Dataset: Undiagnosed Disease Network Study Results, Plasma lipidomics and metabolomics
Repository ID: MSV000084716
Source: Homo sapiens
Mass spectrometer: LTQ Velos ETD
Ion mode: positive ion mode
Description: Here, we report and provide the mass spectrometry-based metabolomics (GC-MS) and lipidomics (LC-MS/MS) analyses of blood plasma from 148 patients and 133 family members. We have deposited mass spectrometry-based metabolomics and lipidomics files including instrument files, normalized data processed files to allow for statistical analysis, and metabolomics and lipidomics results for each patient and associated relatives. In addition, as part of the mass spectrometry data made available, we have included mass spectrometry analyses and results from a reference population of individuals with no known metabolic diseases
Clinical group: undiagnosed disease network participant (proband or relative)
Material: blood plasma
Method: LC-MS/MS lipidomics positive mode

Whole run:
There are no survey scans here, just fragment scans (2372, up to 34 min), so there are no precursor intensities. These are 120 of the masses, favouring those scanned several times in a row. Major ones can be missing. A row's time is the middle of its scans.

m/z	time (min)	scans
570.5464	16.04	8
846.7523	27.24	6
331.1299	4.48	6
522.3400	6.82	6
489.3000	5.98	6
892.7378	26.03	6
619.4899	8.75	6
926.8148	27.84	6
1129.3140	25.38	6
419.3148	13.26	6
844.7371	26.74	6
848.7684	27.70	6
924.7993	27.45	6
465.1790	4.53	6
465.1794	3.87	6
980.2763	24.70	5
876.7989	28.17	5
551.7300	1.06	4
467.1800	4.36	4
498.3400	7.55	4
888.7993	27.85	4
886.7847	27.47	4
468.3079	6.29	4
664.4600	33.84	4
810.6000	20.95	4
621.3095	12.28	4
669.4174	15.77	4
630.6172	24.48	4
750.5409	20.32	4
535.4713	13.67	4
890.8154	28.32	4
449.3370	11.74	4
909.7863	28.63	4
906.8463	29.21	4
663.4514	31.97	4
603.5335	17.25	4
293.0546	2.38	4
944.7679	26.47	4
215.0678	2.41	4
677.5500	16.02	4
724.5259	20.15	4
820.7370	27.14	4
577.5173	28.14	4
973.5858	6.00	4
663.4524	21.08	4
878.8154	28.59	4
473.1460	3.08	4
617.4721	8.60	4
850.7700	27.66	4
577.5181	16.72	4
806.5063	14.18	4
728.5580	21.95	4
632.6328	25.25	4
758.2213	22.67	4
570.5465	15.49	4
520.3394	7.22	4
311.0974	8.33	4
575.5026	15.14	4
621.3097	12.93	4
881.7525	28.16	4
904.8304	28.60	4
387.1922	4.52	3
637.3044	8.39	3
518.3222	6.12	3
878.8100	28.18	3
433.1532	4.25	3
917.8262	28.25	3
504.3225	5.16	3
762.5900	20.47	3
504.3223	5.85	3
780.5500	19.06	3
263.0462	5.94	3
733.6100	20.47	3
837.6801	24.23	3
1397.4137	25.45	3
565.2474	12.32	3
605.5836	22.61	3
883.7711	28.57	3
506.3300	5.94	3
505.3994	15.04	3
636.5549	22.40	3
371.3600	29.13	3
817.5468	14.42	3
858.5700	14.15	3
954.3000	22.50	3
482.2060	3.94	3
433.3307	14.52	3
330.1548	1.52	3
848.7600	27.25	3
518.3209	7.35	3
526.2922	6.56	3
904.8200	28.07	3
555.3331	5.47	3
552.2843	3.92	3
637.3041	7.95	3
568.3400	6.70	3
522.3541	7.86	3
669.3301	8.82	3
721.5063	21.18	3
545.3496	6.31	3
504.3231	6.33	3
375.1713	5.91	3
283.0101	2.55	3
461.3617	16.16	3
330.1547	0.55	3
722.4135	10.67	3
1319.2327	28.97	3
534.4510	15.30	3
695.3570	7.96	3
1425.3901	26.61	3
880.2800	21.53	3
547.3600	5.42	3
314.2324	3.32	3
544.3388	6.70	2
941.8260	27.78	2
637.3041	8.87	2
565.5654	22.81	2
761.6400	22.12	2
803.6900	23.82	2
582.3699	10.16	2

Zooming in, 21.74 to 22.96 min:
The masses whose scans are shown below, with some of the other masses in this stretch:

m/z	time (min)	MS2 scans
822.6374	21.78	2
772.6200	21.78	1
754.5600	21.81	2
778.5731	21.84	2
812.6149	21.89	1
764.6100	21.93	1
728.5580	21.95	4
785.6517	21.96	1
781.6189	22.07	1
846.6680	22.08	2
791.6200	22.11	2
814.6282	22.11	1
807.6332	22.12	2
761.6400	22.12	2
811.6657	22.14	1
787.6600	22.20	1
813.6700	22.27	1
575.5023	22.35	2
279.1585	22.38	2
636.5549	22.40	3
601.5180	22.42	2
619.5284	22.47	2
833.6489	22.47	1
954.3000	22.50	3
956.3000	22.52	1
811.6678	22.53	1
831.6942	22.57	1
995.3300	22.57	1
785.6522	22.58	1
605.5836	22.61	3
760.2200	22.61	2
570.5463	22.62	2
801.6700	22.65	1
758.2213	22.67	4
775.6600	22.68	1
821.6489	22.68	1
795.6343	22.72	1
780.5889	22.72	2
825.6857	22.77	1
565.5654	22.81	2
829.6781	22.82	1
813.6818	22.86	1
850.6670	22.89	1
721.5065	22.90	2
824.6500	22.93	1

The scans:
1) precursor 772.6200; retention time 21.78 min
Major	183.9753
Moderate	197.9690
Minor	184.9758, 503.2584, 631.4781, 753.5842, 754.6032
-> Tentative composition C44H87NO7P+. A better scan would help confirm this.

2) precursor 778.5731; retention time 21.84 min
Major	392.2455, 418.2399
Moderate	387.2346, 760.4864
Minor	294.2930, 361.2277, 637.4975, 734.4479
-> Tentative composition C45H81NO7P+. A better scan would help confirm this.

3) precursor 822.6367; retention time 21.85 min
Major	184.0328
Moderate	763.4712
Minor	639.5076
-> Tentative composition C48H89NO7P+. A better scan would help confirm this.

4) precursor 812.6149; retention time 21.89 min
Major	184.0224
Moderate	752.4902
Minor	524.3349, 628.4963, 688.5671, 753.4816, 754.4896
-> Tentative composition C46H87NO8P+. A better scan would help confirm this.

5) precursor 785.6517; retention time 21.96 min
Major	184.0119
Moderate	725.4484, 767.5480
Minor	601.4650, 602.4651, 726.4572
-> Tentative composition C45H90N2O6P+.

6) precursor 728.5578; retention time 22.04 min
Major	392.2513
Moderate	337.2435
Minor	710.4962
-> Likely formula C41H78NO7P ([M+H]+, ion C41H79NO7P+). Class: Glycerophospholipids. A better scan would help confirm this.

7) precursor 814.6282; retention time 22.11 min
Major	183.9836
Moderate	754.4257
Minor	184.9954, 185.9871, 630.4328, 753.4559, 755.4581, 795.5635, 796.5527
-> Tentative composition C46H89NO8P+. A better scan would help confirm this. Much of the strong signal is not assigned to this ion.

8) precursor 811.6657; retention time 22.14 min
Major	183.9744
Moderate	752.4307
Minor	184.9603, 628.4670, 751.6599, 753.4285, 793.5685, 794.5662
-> Tentative composition C47H92N2O6P+. This ion alone may not settle the call.

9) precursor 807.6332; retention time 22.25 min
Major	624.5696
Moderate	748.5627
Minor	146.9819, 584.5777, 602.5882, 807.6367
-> A weak lead: SM 40:2;O2, C45H89N2O6P, [M+Na]+.
Fragment ions:
- m/z 146.9819 C2H5NaO4P+
- m/z 748.5627 C42H80NNaO6P+ loss of C3H9N
- m/z 807.6367 C45H89N2NaO6P+ (precursor)

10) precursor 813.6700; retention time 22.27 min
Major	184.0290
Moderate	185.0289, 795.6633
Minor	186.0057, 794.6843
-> Tentative composition C45H93N2NaO6P+. The selected precursor is its M+2 isotope peak.

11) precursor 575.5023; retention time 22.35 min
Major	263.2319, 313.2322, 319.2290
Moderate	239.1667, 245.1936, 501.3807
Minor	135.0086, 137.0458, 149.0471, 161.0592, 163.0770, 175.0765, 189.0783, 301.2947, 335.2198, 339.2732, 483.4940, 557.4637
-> The ion is C37H67O4+. A better scan would help confirm this. Much of the strong signal is not assigned to this ion.

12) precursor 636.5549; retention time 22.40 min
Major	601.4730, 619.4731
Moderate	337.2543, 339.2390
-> Tentative composition C39H74NO5+. A better scan would help confirm this. Much of the strong signal is not assigned to this ion.

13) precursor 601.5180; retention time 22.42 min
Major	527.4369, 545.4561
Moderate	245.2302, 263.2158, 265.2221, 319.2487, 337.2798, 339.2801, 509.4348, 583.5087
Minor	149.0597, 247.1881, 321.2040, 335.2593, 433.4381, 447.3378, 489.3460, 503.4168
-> Tentative composition C39H69O4+. Much of the strong signal is not assigned to this ion.

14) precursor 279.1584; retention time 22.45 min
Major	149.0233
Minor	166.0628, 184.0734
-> [M+H]+ of C16H22O4; a weak lead is Dibutyl phthalate, CCCCOC(=O)c1ccccc1C(=O)OCCCC or something close to it. Class: Benzene and substituted derivatives.
Fragment ions:
- m/z 149.0233 C8H5O3+

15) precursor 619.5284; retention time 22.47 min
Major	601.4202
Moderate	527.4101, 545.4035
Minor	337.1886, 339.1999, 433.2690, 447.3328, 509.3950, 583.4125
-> The ion is C39H71O5+. A better scan would help confirm this. Much of the strong signal is not assigned to this ion.

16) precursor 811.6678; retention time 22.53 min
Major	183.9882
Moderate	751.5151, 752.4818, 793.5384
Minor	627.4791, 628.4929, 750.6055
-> Tentative composition C47H92N2O6P+.

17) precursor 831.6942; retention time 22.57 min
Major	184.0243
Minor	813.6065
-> Tentative composition C47H96N2O7P+. A better scan would help confirm this.

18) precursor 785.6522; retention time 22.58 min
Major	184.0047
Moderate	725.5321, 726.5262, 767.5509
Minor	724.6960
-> The ion is C45H90N2O6P+. A better scan would help confirm this.

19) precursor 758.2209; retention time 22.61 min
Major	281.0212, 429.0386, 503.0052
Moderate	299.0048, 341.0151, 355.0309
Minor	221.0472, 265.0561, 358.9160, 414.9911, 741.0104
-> Likely siloxane background ion. A better scan would help confirm this.

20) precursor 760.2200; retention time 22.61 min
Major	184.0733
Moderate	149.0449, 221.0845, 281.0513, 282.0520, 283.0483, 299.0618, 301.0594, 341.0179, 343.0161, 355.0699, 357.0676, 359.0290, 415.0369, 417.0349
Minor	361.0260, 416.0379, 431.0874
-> Fragments with one fitting formula: 149.0449 C5H9O5+. Formula: undetermined. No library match.

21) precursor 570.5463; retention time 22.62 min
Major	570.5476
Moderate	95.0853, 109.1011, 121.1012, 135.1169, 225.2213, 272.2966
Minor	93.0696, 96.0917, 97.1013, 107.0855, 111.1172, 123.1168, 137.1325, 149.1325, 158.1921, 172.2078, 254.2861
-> Tentative composition C35H72NO4+. A better scan would help confirm this.
Fragment ions:
- m/z 93.0696 C7H9+
- m/z 95.0853 C7H11+
- m/z 97.1013 C7H13+
- m/z 107.0855 C8H11+
- m/z 109.1011 C8H13+
- m/z 111.1172 C8H15+
- m/z 121.1012 C9H13+
- m/z 123.1168 C9H15+
- m/z 135.1169 C10H15+
- m/z 137.1325 C10H17+
- m/z 149.1325 C11H17+
- m/z 225.2213 C15H29O+
- m/z 570.5476 C35H72NO4+ (precursor)

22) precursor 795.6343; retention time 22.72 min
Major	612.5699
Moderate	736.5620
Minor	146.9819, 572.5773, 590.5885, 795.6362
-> Likely formula C44H89N2O6P ([M+Na]+, ion C44H89N2NaO6P+). Class: Sphingolipids.
Fragment ions:
- m/z 146.9819 C2H5NaO4P+
- m/z 736.5620 C41H80NNaO6P+ loss of C3H9N
- m/z 795.6362 C44H89N2NaO6P+ (precursor)

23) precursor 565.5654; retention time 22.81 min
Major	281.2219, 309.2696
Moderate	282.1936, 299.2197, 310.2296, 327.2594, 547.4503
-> The ion is C36H73N2O2+. A better scan would help confirm this. Much of the strong signal is not assigned to this ion.

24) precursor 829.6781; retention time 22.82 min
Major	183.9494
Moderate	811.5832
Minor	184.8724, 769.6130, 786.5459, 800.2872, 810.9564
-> Tentative composition C47H94N2O7P+. A better scan would help confirm this. Much of the strong signal is not assigned to this ion.

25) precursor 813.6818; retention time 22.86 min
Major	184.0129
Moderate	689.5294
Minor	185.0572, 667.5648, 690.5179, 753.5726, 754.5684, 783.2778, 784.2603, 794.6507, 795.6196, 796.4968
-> Probably SM 42:2;O2, C47H93N2O6P, as [M+H]+. A better scan would help confirm this.
Fragment ions:
- m/z 185.0572 C5H14O5P+

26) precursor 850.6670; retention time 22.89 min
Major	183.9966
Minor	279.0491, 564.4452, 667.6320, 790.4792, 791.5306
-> Tentative composition C50H93NO7P+. Much of the strong signal is not assigned to this ion.

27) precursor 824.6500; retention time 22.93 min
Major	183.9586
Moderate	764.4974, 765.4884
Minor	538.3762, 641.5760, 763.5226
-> Tentative composition C48H91NO7P+. A better scan would help confirm this. Much of the strong signal is not assigned to this ion.

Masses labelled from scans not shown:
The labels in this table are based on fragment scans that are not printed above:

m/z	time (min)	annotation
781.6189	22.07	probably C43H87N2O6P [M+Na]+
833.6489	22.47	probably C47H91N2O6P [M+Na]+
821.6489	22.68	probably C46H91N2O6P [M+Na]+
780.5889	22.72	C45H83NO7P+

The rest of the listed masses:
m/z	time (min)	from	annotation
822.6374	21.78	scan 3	tentatively C48H89NO7P+
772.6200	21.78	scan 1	tentatively C44H87NO7P+
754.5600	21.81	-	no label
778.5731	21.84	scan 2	tentatively C45H81NO7P+
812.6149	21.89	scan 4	tentatively C46H87NO8P+
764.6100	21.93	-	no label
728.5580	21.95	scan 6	probably C41H78NO7P [M+H]+
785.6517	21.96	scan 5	tentatively C45H90N2O6P+
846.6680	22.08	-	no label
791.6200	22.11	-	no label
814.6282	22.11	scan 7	tentatively C46H89NO8P+ (the spectrum may be mixed)
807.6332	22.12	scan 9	tentatively SM 40:2;O2, C45H89N2O6P [M+Na]+
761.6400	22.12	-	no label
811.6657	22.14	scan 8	tentatively C47H92N2O6P+
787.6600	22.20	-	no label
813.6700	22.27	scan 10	perhaps an isotope peak of C45H93N2NaO6P+
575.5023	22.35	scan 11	probably C37H67O4+ (the spectrum may be mixed)
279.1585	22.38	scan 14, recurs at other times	tentatively Dibutyl phthalate or an isomer, C16H22O4 [M+H]+, usually a lab contaminant (perhaps background, or a peak's tail)
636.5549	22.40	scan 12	tentatively C39H74NO5+ (the spectrum may be mixed)
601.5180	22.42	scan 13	tentatively C39H69O4+ (the spectrum may be mixed)
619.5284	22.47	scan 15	probably C39H71O5+ (the spectrum may be mixed)
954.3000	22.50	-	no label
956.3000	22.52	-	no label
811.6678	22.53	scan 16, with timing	probably [M+H]+ of the molecule that gives 833.6489 (C47H91N2O6P)
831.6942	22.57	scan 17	tentatively C47H96N2O7P+
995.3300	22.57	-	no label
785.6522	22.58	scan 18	probably C45H90N2O6P+
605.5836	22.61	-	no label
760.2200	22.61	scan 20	no label
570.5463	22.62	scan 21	tentatively C35H72NO4+
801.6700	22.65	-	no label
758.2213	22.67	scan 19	probably a siloxane background ion
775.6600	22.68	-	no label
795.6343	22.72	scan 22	probably C44H89N2O6P [M+Na]+
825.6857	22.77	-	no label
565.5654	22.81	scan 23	probably C36H73N2O2+ (the spectrum may be mixed)
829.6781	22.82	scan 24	tentatively C47H94N2O7P+ (the spectrum may be mixed)
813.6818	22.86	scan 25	likely SM 42:2;O2, C47H93N2O6P [M+H]+
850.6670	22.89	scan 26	tentatively C50H93NO7P+ (the spectrum may be mixed)
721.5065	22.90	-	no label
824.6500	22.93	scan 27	tentatively C48H91NO7P+ (the spectrum may be mixed)

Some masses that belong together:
- At 22.47 min, 2 masses probably come from one molecule, C47H91N2O6P: 833.6489 [M+Na]+ and 811.6678 [M+H]+.